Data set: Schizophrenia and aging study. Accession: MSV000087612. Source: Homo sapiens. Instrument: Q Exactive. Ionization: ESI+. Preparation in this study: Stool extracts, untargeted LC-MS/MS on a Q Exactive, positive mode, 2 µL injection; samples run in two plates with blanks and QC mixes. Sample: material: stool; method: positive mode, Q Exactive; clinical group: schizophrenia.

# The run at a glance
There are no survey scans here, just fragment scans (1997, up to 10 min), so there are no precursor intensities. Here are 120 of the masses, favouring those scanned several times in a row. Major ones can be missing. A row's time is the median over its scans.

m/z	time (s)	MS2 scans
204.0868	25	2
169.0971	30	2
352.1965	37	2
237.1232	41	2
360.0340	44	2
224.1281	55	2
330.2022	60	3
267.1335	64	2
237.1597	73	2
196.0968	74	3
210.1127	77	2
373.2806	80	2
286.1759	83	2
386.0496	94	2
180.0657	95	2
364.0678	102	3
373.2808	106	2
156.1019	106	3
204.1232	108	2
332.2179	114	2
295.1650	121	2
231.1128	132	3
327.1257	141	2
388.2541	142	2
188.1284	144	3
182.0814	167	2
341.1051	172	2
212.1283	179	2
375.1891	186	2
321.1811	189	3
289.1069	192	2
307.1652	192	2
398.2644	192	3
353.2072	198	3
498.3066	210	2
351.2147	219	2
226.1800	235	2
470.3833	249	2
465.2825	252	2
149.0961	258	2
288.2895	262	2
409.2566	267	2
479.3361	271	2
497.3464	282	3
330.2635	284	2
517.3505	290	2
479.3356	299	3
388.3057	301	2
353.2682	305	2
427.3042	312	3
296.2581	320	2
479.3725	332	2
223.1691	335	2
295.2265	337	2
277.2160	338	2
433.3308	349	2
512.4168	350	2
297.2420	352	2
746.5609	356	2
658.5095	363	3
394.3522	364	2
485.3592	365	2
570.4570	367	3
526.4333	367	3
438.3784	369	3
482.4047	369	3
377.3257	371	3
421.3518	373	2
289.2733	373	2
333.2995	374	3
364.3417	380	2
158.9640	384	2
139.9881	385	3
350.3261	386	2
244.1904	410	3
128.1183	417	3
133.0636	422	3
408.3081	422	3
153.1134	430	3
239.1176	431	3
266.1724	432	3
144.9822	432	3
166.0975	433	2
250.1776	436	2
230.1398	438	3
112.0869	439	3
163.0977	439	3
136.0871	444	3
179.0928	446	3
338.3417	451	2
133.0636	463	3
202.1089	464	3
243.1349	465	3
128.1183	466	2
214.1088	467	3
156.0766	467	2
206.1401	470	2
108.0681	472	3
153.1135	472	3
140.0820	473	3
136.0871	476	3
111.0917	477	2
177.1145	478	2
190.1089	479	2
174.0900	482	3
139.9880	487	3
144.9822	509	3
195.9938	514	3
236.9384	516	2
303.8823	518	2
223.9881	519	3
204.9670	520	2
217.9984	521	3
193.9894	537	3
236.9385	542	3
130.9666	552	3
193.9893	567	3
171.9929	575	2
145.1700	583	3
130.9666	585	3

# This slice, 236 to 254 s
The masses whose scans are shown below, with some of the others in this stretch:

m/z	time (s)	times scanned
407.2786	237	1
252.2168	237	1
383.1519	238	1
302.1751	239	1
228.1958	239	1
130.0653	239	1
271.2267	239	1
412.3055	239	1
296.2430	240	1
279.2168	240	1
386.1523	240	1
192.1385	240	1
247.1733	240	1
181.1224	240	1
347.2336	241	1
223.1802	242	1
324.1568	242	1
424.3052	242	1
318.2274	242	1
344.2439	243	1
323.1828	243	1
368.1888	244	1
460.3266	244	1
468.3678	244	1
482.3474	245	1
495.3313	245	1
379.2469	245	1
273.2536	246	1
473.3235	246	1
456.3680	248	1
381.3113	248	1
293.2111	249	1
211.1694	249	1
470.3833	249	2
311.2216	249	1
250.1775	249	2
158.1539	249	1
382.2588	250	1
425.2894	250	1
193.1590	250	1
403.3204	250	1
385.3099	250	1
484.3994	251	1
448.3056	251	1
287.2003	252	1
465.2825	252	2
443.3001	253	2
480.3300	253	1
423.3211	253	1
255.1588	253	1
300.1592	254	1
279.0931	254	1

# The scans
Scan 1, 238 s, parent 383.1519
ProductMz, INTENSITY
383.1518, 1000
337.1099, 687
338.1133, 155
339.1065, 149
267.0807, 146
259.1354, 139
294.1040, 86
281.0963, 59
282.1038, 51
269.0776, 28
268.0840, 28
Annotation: Assigned ions: 337.1099 C20H18ClN2O+, 294.1040 C19H17ClN+, 282.1038 C18H17ClN+. Ion C22H24ClN2O2+, likely [M+H]+ of C22H23ClN2O2; structure open. Likely class: Benzazepines.

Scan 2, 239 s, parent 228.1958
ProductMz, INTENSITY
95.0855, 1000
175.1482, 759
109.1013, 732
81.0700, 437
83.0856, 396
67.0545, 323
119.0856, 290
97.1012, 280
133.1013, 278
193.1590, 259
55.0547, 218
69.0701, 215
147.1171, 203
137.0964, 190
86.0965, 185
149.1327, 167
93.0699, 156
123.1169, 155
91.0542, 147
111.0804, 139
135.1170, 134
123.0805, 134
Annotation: Ion formula C13H26NO2+; adduct and structure open. Likely class: Fatty Acyls.

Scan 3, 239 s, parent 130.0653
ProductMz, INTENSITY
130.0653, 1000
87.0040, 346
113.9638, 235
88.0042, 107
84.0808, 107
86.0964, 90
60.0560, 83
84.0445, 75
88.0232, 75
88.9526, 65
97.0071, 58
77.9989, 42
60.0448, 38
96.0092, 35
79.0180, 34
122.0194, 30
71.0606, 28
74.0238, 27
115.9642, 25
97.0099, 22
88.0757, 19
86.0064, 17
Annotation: Tentative composition C9H8N+. The call may need more than this one scan.

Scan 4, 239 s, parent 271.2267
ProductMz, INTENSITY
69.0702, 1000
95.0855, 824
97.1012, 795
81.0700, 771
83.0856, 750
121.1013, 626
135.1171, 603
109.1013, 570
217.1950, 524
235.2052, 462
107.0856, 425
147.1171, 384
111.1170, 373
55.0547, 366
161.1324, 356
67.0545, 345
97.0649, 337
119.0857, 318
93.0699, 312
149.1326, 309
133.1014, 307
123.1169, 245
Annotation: Peaks explained: 97.1012 C7H13+, 95.0855 C7H11+, 69.0702 C5H9+. Ion formula C16H31O3+; adduct and structure open. Likely class: Fatty Acyls.

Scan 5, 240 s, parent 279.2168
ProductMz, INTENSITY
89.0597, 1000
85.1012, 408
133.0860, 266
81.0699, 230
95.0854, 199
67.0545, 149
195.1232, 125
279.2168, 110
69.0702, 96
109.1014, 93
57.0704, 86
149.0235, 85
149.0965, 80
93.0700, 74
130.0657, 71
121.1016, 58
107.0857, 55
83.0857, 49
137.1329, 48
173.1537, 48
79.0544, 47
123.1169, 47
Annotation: Ion C14H31O5+, likely [M+H]+ of C14H30O5; structure open. Likely class: Organooxygen compounds.
Ranked candidates for C14H30O5 [M+H]+:
- 2-[2-[2-(2-hexoxyethoxy)ethoxy]ethoxy]ethanol, CCCCCCOCCOCCOCCOCCO (in silico): 12%
- 2-[2-[2-[2-(4-methylpentoxy)ethoxy]ethoxy]ethoxy]ethanol, CC(C)CCCOCCOCCOCCOCCO: 10%
- 2-[2-[2-[2-(3-methylpentoxy)ethoxy]ethoxy]ethoxy]ethanol, CCC(C)CCOCCOCCOCCOCCO: 5%
- other: 73%

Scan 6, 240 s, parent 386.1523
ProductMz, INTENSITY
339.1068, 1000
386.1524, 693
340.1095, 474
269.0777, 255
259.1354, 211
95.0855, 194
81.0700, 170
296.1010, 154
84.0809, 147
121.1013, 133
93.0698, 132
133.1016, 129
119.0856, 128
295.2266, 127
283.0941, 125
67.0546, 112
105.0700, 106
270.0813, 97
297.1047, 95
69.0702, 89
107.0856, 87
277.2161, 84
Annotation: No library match. No confident formula. Low-mass fragments fit 121.1013 C9H13+, 95.0855 C7H11+, 93.0698 C7H9+, 84.0809 C5H10N+, 81.0700 C6H9+.

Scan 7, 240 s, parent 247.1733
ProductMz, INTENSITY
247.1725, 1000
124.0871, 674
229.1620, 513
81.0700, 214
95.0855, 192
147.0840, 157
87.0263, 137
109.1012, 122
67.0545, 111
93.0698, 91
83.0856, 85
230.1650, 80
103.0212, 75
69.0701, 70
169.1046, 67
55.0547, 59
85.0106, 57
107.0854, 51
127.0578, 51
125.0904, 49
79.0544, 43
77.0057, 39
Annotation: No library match. No confident formula. Precursor loses H2O to 229.1620. Low-mass fragments fit 83.0856 C6H11+, 69.0701 C5H9+, 55.0547 C4H7+.

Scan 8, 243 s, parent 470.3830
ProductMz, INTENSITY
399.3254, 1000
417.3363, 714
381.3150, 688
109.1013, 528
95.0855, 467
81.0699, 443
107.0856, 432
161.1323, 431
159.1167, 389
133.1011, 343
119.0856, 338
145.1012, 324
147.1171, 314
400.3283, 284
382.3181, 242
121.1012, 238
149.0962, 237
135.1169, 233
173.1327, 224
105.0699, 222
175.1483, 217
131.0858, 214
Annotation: Level 3: related to the [M+NH4]+ ion of a known compound, CCC1C(O)C2C(CC(O)C3(C)C(C(C)CC(C)C(=O)O)CCC23)C2(C)CCC(O)CC12, with +H2 (+2.0157 Da). Likely C27H48O5, observed as [M+NH4]+. The link is tentative.

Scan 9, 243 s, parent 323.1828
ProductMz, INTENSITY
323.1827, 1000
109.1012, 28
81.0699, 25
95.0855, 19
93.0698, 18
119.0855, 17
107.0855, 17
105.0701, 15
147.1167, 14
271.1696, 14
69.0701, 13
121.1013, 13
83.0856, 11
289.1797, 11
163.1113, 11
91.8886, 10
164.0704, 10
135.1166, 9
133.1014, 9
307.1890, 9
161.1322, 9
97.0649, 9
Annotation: Ion C16H28NaO5+, likely [M+Na]+ of C16H28O5; structure open. Another ion of the same compound would help confirm this.

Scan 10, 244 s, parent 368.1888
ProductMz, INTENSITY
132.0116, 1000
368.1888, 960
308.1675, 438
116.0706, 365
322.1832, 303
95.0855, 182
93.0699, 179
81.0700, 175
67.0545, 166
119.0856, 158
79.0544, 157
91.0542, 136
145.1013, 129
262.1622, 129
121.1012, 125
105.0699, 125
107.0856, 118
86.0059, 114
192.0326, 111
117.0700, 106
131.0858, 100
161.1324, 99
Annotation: Ion C19H30NO4S+, likely [M+H]+ of C19H29NO4S; structure open.

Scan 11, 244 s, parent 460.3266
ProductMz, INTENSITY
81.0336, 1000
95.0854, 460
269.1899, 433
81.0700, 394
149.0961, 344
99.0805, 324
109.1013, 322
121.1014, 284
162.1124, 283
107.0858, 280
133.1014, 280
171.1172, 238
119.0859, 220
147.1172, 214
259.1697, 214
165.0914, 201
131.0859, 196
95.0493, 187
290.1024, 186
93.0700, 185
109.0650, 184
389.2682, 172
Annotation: Assigned product ions: 95.0854 C7H11+, 81.0700 C6H9+, 81.0336 C5H5O+. Tentative composition C24H46NO7+.

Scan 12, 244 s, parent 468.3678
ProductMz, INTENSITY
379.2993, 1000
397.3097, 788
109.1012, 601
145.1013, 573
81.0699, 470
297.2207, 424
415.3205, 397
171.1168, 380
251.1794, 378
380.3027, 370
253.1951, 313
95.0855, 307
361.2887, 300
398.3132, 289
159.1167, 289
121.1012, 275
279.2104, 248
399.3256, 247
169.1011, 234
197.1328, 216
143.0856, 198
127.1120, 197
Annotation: Assigned ions: 397.3097 C27H41O2+, 379.2993 C27H39O+, 109.1012 C8H13+. Ion C27H50NO5+, likely [M+NH4]+ of C27H46O5; structure open. Likely class: Steroids and steroid derivatives.

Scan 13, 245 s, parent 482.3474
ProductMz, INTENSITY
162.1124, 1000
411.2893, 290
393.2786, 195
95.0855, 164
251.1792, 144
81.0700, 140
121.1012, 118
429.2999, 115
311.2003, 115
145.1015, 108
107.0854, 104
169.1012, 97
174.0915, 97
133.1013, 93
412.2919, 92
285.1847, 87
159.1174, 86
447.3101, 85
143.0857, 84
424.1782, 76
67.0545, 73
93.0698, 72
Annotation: Ion formula C27H48NO6+; adduct and structure open. Likely class: Steroids and steroid derivatives.

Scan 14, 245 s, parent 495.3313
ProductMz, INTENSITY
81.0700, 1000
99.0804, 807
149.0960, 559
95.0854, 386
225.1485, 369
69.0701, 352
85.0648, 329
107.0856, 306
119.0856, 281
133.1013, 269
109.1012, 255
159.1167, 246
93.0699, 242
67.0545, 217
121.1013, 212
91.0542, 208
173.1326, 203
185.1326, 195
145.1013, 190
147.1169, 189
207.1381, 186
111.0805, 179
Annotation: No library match. No confident formula. Low-mass fragments fit 149.0960 C10H13O+, 99.0804 C6H11O+, 95.0854 C7H11+, 81.0700 C6H9+, 69.0701 C5H9+.

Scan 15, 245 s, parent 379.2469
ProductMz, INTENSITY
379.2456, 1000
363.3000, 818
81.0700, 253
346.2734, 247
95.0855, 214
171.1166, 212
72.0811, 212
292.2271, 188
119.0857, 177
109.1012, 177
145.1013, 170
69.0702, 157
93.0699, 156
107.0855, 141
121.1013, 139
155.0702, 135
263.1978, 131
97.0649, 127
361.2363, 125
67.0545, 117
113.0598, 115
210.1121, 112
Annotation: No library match. No confident formula. Precursor loses H2O to 361.2363. Low-mass fragments fit 171.1166 C13H15+, 119.0857 C9H11+, 95.0855 C7H11+, 81.0700 C6H9+, 72.0811 C4H10N+.

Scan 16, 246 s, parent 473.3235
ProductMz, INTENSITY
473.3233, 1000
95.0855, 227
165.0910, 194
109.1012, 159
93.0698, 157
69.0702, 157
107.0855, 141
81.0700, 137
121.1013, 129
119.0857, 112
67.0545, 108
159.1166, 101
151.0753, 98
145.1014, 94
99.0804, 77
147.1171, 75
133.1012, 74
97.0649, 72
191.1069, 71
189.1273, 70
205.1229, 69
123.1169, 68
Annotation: Comes out with scan 12, and the two masses fit one molecule, C27H46O5, as [M+NH4]+ there and [M+Na]+ here. Without that clue: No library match. No confident formula. Low-mass fragments fit 109.1012 C8H13+, 107.0855 C8H11+, 95.0855 C7H11+, 93.0698 C7H9+, 69.0702 C5H9+.

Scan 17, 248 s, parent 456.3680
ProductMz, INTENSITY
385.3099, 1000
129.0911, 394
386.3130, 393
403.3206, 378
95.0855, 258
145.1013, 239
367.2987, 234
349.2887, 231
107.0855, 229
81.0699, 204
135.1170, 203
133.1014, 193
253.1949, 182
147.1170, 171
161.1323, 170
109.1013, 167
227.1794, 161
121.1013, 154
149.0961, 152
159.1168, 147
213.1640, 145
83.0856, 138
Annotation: Tentatively CC(O)C(O)CCC(C)C1CCC2C3C(O)CC4CC(O)CCC4(C)C3CC(O)C12C or a related isomer (C26H46O5, [M+NH4]+). Likely class: Steroids and steroid derivatives.
Ranked candidates for C26H46O5 [M+NH4]+:
- CC(O)C(O)CCC(C)C1CCC2C3C(O)CC4CC(O)CCC4(C)C3CC(O)C12C: 22%
- CC(CCC(O)CCO)C1CCC2C3C(O)CC4CC(O)CCC4(C)C3CC(O)C12C: 13%
- other: 65%

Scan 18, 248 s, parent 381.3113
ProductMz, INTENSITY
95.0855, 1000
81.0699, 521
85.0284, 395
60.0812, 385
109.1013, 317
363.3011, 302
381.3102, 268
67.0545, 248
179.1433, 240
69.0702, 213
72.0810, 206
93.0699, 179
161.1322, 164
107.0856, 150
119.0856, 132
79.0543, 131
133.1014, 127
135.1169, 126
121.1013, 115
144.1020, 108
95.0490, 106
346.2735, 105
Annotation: Fragments: 95.0855 C7H11+, 85.0284 C4H5O2+, 81.0699 C6H9+, 60.0812 C3H10N+. Tentative composition C22H41N2O3+.

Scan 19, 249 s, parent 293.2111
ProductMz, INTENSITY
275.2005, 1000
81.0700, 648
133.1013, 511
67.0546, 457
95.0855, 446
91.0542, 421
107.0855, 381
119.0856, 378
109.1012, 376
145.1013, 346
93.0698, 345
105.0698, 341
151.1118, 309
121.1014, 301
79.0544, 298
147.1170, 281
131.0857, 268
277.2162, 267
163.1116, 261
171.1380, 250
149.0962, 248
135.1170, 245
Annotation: Ion formula C18H29O3+; adduct and structure open.

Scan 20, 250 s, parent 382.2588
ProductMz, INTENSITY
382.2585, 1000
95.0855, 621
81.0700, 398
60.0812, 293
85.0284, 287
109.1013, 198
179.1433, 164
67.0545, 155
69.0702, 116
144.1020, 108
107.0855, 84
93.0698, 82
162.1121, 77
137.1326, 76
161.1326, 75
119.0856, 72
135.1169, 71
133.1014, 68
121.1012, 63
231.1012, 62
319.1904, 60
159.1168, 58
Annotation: Assigned ions: 95.0855 C7H11+, 81.0700 C6H9+. acylcarnitine; CAR 14:3;O; C21H35NO5; [M+H]+. Only the carbons, unsaturation and extra oxygens of the chain are known.

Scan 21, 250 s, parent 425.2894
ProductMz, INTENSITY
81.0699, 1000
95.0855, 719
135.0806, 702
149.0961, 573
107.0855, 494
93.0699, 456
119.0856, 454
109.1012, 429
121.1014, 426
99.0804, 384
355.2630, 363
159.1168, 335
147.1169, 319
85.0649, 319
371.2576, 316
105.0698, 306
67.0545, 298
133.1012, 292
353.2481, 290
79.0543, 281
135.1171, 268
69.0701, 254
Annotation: Ion C24H41O6+, likely [M+H]+ of C24H40O6; structure open.
Ranked candidates for C24H40O6 [M+H]+:
- CCC1C(CCCCCCC2(C)CC(C)(CC(=O)O)OO2)C2C(O)C(O)C=C(C)C12: 30%
- muqubilone, CC(=O)CCCC(C)(C)C(=O)CCC(C)=CCCC1(C)CCC(C(C)C(=O)O)OO1: 28%
- other: 42%

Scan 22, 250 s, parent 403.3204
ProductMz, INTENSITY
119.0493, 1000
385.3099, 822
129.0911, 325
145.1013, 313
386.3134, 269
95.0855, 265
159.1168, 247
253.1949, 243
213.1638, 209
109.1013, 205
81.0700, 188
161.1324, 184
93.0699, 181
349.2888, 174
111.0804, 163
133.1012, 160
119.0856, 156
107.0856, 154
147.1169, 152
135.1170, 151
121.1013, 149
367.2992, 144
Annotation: Comes out with scan 17, and together they fit one molecule, C26H46O5, as [M+NH4]+ there and [M+H-2H2O]+ here. The ion is then C26H43O3+.

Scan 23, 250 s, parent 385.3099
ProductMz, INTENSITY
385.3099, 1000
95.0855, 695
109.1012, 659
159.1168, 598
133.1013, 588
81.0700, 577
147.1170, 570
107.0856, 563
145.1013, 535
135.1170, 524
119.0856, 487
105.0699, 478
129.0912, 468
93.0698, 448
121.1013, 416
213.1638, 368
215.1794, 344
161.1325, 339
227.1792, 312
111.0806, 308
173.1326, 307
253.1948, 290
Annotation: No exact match. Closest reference: 24-oxocholesterol (LMST01010133), CC(C)C(=O)CCC(C)C1CCC2C3CC=C4CC(O)CCC4(C)C3CCC12C ([M+H-H2O]+ 383.3308), shifted by +1.9793 (+O -CH2). Ion formula C26H41O2+. The scaffold is a hypothesis.

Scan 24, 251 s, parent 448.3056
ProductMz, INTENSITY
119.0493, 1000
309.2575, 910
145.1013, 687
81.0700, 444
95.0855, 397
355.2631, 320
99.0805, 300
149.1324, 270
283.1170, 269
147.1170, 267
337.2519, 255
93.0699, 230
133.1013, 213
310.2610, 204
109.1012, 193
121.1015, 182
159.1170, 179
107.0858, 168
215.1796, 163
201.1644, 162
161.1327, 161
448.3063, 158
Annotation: Fragment formulas: 309.2575 C23H33+, 119.0493 C8H7O+. Ion formula C26H42NO5+; adduct and structure open. Likely class: Steroids and steroid derivatives.

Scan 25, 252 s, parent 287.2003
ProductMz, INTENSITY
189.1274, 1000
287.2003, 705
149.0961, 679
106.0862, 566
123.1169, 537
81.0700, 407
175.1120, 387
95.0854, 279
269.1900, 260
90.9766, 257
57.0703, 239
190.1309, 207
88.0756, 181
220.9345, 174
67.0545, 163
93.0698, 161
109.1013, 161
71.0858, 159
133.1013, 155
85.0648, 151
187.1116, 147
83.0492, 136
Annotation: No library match. No confident formula. Precursor loses H2O to 269.1900. Low-mass fragments fit 149.0961 C10H13O+, 123.1169 C9H15+, 95.0854 C7H11+, 81.0700 C6H9+, 57.0703 C4H9+.

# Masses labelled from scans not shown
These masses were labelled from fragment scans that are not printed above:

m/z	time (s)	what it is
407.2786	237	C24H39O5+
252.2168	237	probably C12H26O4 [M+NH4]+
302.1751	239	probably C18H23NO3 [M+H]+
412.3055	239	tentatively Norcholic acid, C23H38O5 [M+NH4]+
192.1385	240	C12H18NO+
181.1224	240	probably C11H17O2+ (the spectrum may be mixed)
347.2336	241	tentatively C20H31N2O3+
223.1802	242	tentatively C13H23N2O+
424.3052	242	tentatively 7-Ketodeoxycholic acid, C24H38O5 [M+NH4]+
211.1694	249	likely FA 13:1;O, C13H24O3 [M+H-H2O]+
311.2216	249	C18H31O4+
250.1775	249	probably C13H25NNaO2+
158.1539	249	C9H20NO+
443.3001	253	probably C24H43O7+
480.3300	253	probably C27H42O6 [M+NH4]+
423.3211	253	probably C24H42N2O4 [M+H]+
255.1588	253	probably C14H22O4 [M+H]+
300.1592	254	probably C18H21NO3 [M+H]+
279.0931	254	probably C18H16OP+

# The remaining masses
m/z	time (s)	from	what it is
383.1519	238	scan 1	probably C22H23ClN2O2 [M+H]+
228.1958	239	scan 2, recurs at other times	C13H26NO2+ (perhaps background, or a peak's tail)
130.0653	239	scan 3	tentatively C9H8N+
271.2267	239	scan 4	C16H31O3+
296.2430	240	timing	probably [M+NH4]+ of the molecule that gives 279.2168 (C14H30O5)
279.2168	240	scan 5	probably C14H30O5 [M+H]+
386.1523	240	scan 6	unlabelled
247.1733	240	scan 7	unlabelled
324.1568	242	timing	probably [M+Na]+ of the molecule that gives 302.1751 (C18H23NO3)
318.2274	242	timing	probably [M+NH4]+ of the molecule that gives 323.1828 (C16H28O5)
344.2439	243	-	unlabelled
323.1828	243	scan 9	probably C16H28O5 [M+Na]+
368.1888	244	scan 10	probably C19H29NO4S [M+H]+
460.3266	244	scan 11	tentatively C24H46NO7+
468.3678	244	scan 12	probably C27H46O5 [M+NH4]+
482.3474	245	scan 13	C27H48NO6+
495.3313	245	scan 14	unlabelled
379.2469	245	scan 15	unlabelled
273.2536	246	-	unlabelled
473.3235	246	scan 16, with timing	probably [M+Na]+ of the molecule that gives 468.3678 (C27H46O5)
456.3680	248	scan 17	tentatively CC(O)C(O)CCC(C)C1CCC2C3C(O)CC4CC(O)CCC4(C)C3CC(O)C12C or an isomer, C26H46O5 [M+NH4]+
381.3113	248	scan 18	tentatively C22H41N2O3+
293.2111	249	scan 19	C18H29O3+
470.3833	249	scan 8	probably C27H48O5 [M+NH4]+
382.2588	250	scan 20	CAR 14:3;O, C21H35NO5 [M+H]+
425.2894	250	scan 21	probably C24H40O6 [M+H]+
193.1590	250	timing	probably [M+H-2H2O]+ of the molecule that gives 211.1694 (likely FA 13:1;O)
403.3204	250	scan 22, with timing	probably [M+H-2H2O]+ of the molecule that gives 456.3680 (C26H46O5)
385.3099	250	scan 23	C26H41O2+
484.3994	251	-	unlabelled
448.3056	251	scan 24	C26H42NO5+
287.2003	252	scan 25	unlabelled
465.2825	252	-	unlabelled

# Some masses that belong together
- At 239 s, 2 masses probably come from one molecule, C18H23NO3: 302.1751 [M+H]+ and 324.1568 [M+Na]+.
- At 240 s, 2 masses probably come from one molecule, C14H30O5: 279.2168 [M+H]+ and 296.2430 [M+NH4]+.
- At 243 s, 2 masses probably come from one molecule, C16H28O5: 323.1828 [M+Na]+ and 318.2274 [M+NH4]+.
- At 244 s, 2 masses probably come from one molecule, C27H46O5: 468.3678 [M+NH4]+ and 473.3235 [M+Na]+.
- At 248 s, 2 masses probably come from one molecule, tentatively CC(O)C(O)CCC(C)C1CCC2C3C(O)CC4CC(O)CCC4(C)C3CC(O)C12C or an isomer (C26H46O5): 456.3680 [M+NH4]+ and 403.3204 [M+H-2H2O]+.
- At 249 s, 2 masses probably come from one molecule, likely FA 13:1;O (C13H24O3): 211.1694 [M+H-H2O]+ and 193.1590 [M+H-2H2O]+.